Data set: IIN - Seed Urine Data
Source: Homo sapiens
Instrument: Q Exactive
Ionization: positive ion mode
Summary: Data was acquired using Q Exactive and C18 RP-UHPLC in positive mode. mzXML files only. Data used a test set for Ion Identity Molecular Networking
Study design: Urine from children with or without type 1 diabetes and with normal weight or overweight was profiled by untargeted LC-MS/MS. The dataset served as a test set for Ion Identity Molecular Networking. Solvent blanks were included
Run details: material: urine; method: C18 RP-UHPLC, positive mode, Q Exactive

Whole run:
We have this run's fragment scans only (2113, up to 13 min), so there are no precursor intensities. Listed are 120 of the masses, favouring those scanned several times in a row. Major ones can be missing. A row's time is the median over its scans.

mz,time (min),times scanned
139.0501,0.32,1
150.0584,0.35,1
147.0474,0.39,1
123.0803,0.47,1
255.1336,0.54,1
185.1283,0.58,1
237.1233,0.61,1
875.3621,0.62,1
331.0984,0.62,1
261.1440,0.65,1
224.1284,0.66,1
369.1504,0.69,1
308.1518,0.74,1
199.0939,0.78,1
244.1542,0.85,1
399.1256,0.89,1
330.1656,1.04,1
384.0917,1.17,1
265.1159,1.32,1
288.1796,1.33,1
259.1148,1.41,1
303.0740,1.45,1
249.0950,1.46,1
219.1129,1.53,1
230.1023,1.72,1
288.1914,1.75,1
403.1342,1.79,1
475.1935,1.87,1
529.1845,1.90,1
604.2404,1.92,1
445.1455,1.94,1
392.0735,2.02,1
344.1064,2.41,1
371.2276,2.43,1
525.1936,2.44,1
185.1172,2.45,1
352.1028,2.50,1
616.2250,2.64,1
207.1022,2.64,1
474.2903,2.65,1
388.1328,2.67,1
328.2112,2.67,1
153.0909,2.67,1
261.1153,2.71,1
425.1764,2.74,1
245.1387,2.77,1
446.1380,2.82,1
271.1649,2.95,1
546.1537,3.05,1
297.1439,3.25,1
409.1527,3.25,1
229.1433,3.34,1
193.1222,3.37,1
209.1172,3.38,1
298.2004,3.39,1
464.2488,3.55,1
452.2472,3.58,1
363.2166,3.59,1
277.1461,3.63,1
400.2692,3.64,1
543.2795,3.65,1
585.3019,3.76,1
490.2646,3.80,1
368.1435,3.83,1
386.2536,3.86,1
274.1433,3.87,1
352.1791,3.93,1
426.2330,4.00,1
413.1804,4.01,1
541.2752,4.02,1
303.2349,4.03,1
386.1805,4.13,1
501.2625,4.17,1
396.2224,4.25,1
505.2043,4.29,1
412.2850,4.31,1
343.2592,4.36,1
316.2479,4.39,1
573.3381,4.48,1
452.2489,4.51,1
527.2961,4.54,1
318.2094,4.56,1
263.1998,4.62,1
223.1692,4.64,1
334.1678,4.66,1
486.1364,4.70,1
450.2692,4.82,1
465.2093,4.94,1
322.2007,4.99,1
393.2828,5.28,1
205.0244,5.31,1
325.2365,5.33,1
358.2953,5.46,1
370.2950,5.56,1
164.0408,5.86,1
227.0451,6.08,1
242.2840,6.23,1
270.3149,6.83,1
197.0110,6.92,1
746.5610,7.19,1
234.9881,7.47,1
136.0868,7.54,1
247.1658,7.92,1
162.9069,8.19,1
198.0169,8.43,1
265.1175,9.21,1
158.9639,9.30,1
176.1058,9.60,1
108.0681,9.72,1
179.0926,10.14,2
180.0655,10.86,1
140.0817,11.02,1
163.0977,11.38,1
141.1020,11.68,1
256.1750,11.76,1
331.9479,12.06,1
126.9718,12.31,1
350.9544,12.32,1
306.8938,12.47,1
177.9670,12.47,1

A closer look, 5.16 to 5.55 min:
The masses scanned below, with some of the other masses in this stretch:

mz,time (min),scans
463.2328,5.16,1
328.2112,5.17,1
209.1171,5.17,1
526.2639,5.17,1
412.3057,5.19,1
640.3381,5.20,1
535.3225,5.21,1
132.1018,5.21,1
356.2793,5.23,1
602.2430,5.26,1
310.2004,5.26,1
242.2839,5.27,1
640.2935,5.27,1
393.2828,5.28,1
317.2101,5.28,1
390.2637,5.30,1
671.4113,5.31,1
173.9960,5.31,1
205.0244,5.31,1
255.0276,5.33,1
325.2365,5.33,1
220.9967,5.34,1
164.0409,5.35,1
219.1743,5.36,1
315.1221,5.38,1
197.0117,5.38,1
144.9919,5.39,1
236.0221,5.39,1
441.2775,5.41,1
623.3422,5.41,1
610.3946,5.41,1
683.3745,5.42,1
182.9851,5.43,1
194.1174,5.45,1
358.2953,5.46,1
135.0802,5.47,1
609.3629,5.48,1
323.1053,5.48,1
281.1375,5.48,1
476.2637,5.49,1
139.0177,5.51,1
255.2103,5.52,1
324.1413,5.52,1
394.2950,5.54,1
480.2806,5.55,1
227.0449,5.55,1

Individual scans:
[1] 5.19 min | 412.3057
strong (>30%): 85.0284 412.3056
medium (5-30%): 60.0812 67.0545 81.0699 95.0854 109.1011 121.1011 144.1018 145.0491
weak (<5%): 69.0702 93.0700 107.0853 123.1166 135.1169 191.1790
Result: Level 3: CAR 16:2;O | C23H41NO5 | [M+H]+.
Peak formulas, by exact mass: 412.3056 C23H42NO5+ (precursor); 191.1790 C14H23+; 145.0491 C6H9O4+; 144.1018 C7H14NO2+; 135.1169 C10H15+; 121.1011 C9H13+; 109.1011 C8H13+; 107.0853 C8H11+; 95.0854 C7H11+; 93.0700 C7H9+; 85.0284 C4H5O2+; 81.0699 C6H9+; 67.0545 C5H7+; 60.0812 C3H10N+

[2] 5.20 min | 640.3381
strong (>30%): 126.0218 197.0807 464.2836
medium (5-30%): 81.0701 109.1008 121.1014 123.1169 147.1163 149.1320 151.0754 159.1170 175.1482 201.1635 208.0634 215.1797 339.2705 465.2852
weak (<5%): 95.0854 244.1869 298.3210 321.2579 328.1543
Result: By mass alone: 159.1170 C12H15+, 149.1320 C11H17+, 147.1163 C11H15+, 123.1169 C9H15+, 121.1014 C9H13+, 109.1008 C8H13+, 81.0701 C6H9+. Formula: undetermined. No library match.

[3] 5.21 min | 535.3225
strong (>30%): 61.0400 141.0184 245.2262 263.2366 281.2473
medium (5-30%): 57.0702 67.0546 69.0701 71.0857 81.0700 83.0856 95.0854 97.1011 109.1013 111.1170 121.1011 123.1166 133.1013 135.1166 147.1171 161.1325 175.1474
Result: Tentative formulas, best first: C25H47N2O10+ 0.56. If C25H47N2O10+: fragments: 281.2473 C18H33O2+, 263.2366 C18H31O+, 245.2262 C18H29+, 175.1474 C13H19+, 161.1325 C12H17+, 147.1171 C11H15+, 141.0184 C6H5O4+, 135.1166 C10H15+, 133.1013 C10H13+, 123.1166 C9H15+, 121.1011 C9H13+, 111.1170 C8H15+, 109.1013 C8H13+, 97.1011 C7H13+, 95.0854 C7H11+, 83.0856 C6H11+, 81.0700 C6H9+, 71.0857 C5H11+, 69.0701 C5H9+, 67.0546 C5H7+, 57.0702 C4H9+. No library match.

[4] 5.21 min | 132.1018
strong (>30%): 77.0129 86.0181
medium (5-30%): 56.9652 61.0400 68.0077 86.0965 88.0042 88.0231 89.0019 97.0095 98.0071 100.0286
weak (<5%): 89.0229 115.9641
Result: Likely formula C6H13NO2 ([M+H]+, ion C6H14NO2+). Some main peaks are unassigned, so the spectrum may be mixed.

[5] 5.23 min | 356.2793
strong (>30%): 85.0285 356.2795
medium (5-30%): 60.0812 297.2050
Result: Fragments are those of a acylcarnitine. Mass fits CAR 13:1, C20H37NO4, as [M+H]+. The chain is known only by its carbons and double bonds.
Peak formulas, by exact mass: 356.2795 C20H38NO4+ (precursor); 297.2050 C17H29O4+ (loss of C3H9N); 85.0285 C4H5O2+; 60.0812 C3H10N+

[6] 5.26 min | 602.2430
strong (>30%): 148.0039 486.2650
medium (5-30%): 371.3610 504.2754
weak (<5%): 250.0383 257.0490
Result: Likely formula C26H45NO9S2 ([M+Na]+, ion C26H45NNaO9S2+). (p = 0.99). Class: Steroids and steroid derivatives.
Ranked candidates for C26H45NO9S2 [M+Na]+: Taurochenodeoxycholic acid 7-sulfate, CC(CCC(=O)NCCS(=O)(=O)O)C1CCC2C3C(OS(=O)(=O)O)CC4CC(O)CCC4(C)C3CCC12C: 0.05; Taurochenodeoxycholic acid 3-sulfate, CC(CCC(=O)NCCS(=O)(=O)O)C1CCC2C3C(O)CC4CC(OS(=O)(=O)O)CCC4(C)C3CCC12C: 0.05; none of these: 0.90
Peak formulas, by exact mass: 504.2754 C26H43NNaO5S+ (loss of H2O4S); 257.0490 C11H13O5S+; 250.0383 C8H12NO6S+

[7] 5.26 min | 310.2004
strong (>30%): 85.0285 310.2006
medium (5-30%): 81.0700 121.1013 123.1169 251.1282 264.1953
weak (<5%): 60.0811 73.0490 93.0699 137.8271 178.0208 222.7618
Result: Fragments are those of a acylcarnitine. Mass fits CAR 10:3, C17H27NO4, as [M+H]+.
Peak formulas, by exact mass: 310.2006 C17H28NO4+ (precursor); 264.1953 C16H26NO2+ (loss of CH2O2); 251.1282 C14H19O4+ (loss of C3H9N); 123.1169 C9H15+; 121.1013 C9H13+; 93.0699 C7H9+; 85.0285 C4H5O2+; 81.0700 C6H9+; 60.0811 C3H10N+

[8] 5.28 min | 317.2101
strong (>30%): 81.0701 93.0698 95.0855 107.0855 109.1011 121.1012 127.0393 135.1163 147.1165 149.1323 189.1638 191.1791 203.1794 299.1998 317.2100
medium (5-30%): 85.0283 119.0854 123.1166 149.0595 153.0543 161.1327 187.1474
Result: Ion formula C20H29O3+; adduct and structure open. (p = 1.00).
Peak formulas, by exact mass: 317.2100 C20H29O3+ (precursor); 299.1998 C20H27O2+ (loss of H2O); 203.1794 C15H23+; 191.1791 C14H23+; 189.1638 C14H21+; 187.1474 C14H19+; 161.1327 C12H17+; 153.0543 C8H9O3+; 149.1323 C11H17+; 149.0595 C9H9O2+; 147.1165 C11H15+; 135.1163 C10H15+; 127.0393 C6H7O3+; 123.1166 C9H15+; 121.1012 C9H13+; 119.0854 C9H11+; 109.1011 C8H13+; 107.0855 C8H11+; 95.0855 C7H11+; 93.0698 C7H9+; 85.0283 C4H5O2+; 81.0701 C6H9+

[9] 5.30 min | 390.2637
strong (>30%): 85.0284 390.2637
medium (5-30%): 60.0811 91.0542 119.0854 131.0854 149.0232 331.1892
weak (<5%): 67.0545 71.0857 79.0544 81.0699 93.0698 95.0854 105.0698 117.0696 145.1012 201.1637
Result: Ion formula C23H36NO4+; adduct and structure open. (p = 0.99). Class: Fatty Acyls.
Peak formulas, by exact mass: 390.2637 C23H36NO4+ (precursor); 331.1892 C20H27O4+ (loss of C3H9N); 149.0232 C8H5O3+; 145.1012 C11H13+; 131.0854 C10H11+; 119.0854 C9H11+; 117.0696 C9H9+; 91.0542 C7H7+; 85.0284 C4H5O2+; 67.0545 C5H7+; 60.0811 C3H10N+

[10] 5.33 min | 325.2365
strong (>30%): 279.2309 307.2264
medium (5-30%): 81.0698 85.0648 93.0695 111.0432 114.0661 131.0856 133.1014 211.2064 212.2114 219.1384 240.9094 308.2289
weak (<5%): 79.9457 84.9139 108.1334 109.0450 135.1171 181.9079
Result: Ion formula C19H33O4+; adduct and structure open. (p = 0.91).
Ranked candidates for C19H32O4 [M+H]+: 3-(1-hydroxypentylidene)-6-nonyloxane-2,4-dione, CCCCCCCCCC1CC(=O)C(=C(O)CCCC)C(=O)O1: 0.13; 3-(1-hydroxyundecylidene)-6-propyloxane-2,4-dione, CCCCCCCCCCC(O)=C1C(=O)CC(CCC)OC1=O: 0.07; 6-decyl-3-(1-hydroxybutylidene)oxane-2,4-dione, CCCCCCCCCCC1CC(=O)C(=C(O)CCC)C(=O)O1: 0.06; none of these: 0.74
Peak formulas, by exact mass: 307.2264 C19H31O3+ (loss of H2O); 279.2309 C18H31O2+ (loss of CH2O2); 211.2064 C14H27O+; 135.1171 C10H15+; 133.1014 C10H13+; 131.0856 C10H11+; 111.0432 C6H7O2+; 93.0695 C7H9+; 85.0648 C5H9O+; 81.0698 C6H9+

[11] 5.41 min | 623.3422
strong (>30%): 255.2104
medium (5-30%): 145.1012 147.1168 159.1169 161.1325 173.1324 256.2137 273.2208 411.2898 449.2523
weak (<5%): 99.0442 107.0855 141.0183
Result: Likely formula C33H50O11 ([M+H]+, ion C33H51O11+). (p = 0.95). Class: Steroids and steroid derivatives.
Ranked candidates for C33H50O11 [M+H]+: CC1C2C(CC3C4CCC5CC(OC6OC(C(=O)O)C(O)C(O)C6O)CCC5(C)C4CCC32C)OC12CCC(C(=O)O)CO2 (in silico): 0.14; none of these: 0.86
Peak formulas, by exact mass: 449.2523 C25H37O7+; 411.2898 C27H39O3+; 273.2208 C19H29O+; 255.2104 C19H27+; 173.1324 C13H17+; 161.1325 C12H17+; 159.1169 C12H15+; 147.1168 C11H15+; 145.1012 C11H13+; 99.0442 C5H7O2+

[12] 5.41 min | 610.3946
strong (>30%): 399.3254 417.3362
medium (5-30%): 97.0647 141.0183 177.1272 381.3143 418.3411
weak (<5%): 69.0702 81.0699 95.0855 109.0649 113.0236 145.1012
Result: Likely formula C33H52O9 ([M+NH4]+, ion C33H56NO9+). (p = 0.97).
Peak formulas, by exact mass: 417.3362 C27H45O3+; 399.3254 C27H43O2+; 381.3143 C27H41O+; 177.1272 C12H17O+; 141.0183 C6H5O4+; 97.0647 C6H9O+; 95.0855 C7H11+; 81.0699 C6H9+; 69.0702 C5H9+

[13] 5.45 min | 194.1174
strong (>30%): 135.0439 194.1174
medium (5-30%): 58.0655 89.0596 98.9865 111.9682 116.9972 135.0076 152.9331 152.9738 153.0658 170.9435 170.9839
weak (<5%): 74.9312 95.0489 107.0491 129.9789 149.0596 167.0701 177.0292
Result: Ion formula C11H16NO2+; adduct and structure open. (p = 0.96).
Peak formulas, by exact mass: 194.1174 C11H16NO2+ (precursor); 149.0596 C9H9O2+ (loss of C2H7N); 135.0439 C8H7O2+ (loss of C3H9N); 107.0491 C7H7O+ (loss of C4H9NO); 95.0489 C6H7O+ (loss of C5H9NO); 58.0655 C3H8N+

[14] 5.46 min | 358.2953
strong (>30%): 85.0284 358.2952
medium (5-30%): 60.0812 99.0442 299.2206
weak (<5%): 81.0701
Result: acylcarnitine; CAR 13:0; C20H39NO4; [M+H]+.
Peak formulas, by exact mass: 358.2952 C20H40NO4+ (precursor); 299.2206 C17H31O4+ (loss of C3H9N); 99.0442 C5H7O2+; 85.0284 C4H5O2+; 60.0812 C3H10N+

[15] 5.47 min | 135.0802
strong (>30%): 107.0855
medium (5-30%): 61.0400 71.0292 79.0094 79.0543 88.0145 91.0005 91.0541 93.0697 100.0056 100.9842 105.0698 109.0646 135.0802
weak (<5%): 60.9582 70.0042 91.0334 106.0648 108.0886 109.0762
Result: Ion formula C9H11O+; adduct and structure open. (p = 1.00).
Ranked candidates for C9H10O [M+H]+: Cinnamic alcohol, OCC=Cc1ccccc1: 0.06; 2,4-Dimethylbenzaldehyde, Cc1ccc(C=O)c(C)c1: 0.04; 2-Phenylpropanal, CC(C=O)c1ccccc1: 0.03; none of these: 0.87
Peak formulas, by exact mass: 135.0802 C9H11O+ (precursor); 109.0646 C7H9O+ (loss of C2H2); 107.0855 C8H11+ (loss of CO); 105.0698 C8H9+ (loss of CH2O); 93.0697 C7H9+ (loss of C2H2O); 91.0541 C7H7+ (loss of C2H4O); 79.0543 C6H7+ (loss of C3H4O)

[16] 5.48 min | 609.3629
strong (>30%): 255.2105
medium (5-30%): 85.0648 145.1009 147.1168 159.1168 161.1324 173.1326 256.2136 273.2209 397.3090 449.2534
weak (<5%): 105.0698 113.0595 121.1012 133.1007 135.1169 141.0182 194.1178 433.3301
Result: Ion formula C33H53O10+; adduct and structure open. (p = 0.99). Class: Steroids and steroid derivatives.
Peak formulas, by exact mass: 449.2534 C25H37O7+; 397.3090 C27H41O2+; 273.2209 C19H29O+; 255.2105 C19H27+; 173.1326 C13H17+; 161.1324 C12H17+; 159.1168 C12H15+; 147.1168 C11H15+; 145.1009 C11H13+; 141.0182 C6H5O4+; 113.0595 C6H9O2+; 85.0648 C5H9O+

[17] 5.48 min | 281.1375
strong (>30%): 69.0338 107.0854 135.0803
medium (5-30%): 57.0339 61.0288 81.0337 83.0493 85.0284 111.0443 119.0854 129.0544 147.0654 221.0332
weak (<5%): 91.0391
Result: Ion formula C15H21O5+; adduct and structure open. (p = 1.00).
Ranked candidates for C15H22O6 [M+H-H2O]+: Cc1ccc(C2OC(CO)C(O)C(C(O)CO)O2)cc1C: 0.27; Cc1ccc(C2OCC(O)C(C(O)C(O)CO)O2)cc1C: 0.09; Cc1ccc(C2OCC(O)C(C(O)C(O)CO)O2)c(C)c1: 0.07; none of these: 0.57
Peak formulas, by exact mass: 147.0654 C6H11O4+; 135.0803 C9H11O+; 129.0544 C6H9O3+; 119.0854 C9H11+; 111.0443 C6H7O2+; 107.0854 C8H11+; 85.0284 C4H5O2+; 83.0493 C5H7O+; 81.0337 C5H5O+; 69.0338 C4H5O+; 61.0288 C2H5O2+; 57.0339 C3H5O+

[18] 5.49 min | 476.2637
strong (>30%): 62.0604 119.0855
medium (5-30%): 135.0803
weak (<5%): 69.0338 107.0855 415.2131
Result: Tentative formulas, best first: C26H38NO7+ 0.85. If C26H38NO7+: assigned product ions: 135.0803 C9H11O+, 119.0855 C9H11+, 107.0855 C8H11+. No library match.

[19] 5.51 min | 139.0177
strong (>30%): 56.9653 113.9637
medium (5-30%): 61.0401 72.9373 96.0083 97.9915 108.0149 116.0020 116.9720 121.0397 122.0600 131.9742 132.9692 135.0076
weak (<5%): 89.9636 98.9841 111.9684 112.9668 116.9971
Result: Likely inorganic or metal-containing ion. A better scan would help confirm this. (p = 0.78)

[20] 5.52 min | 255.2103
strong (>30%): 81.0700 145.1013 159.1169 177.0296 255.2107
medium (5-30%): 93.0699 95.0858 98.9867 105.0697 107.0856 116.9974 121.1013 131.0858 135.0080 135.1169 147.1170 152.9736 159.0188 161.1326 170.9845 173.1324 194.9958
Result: Ion formula probably C19H27+. (p = 0.74).
Ranked candidates for C19H26 [M+H]+: CC12C=CCC1C1CCC3=CCC=CC3(C)C1CC2: 0.19; CC1=CCC2=C(CCC3C2CCC2(C)C=CCC32)C1: 0.12; none of these: 0.69
Peak formulas, by exact mass: 255.2107 C19H27+ (precursor); 173.1324 C13H17+ (loss of C6H10); 161.1326 C12H17+ (loss of C7H10); 159.1169 C12H15+ (loss of C7H12); 147.1170 C11H15+; 145.1013 C11H13+; 135.1169 C10H15+; 131.0858 C10H11+; 121.1013 C9H13+; 107.0856 C8H11+; 105.0697 C8H9+; 95.0858 C7H11+; 93.0699 C7H9+; 81.0700 C6H9+

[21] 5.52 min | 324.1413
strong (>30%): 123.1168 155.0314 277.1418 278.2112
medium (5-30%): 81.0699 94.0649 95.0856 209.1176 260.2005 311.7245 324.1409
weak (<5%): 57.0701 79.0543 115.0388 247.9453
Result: Likely formula C14H23NO6 ([M+Na]+, ion C14H23NNaO6+).

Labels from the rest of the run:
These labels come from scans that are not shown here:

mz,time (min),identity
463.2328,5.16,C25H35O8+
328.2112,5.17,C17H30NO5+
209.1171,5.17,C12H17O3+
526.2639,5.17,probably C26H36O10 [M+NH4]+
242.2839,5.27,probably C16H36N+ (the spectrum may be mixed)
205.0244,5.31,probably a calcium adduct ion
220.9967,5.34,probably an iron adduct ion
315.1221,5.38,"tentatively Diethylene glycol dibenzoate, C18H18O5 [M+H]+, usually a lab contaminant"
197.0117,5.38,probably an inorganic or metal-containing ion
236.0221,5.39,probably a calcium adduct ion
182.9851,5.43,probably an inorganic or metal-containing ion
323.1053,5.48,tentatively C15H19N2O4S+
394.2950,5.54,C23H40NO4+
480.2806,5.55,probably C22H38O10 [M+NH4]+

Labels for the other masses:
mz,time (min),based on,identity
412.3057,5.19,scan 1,"CAR 16:2;O, C23H41NO5 [M+H]+"
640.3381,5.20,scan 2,unknown
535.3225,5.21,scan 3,unknown
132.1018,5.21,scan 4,probably C6H13NO2 [M+H]+ (the spectrum may be mixed)
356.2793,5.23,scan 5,"CAR 13:1, C20H37NO4 [M+H]+"
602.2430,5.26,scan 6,probably C26H45NO9S2 [M+Na]+
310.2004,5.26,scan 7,"CAR 10:3, C17H27NO4 [M+H]+"
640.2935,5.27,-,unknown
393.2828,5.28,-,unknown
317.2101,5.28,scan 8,C20H29O3+
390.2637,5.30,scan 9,C23H36NO4+
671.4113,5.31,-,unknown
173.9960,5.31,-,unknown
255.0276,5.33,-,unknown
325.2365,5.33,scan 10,C19H33O4+
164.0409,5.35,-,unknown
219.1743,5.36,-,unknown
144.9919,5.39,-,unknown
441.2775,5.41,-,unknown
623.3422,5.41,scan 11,probably C33H50O11 [M+H]+
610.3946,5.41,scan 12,probably C33H52O9 [M+NH4]+
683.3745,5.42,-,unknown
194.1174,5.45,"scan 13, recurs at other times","C11H16NO2+ (perhaps background, or a peak's tail)"
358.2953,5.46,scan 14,"CAR 13:0, C20H39NO4 [M+H]+"
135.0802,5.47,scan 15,C9H11O+
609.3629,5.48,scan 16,C33H53O10+
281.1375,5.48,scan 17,C15H21O5+
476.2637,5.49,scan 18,unknown
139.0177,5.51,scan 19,probably an inorganic or metal-containing ion
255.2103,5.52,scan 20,tentatively C19H27+
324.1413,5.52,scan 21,probably C14H23NO6 [M+Na]+
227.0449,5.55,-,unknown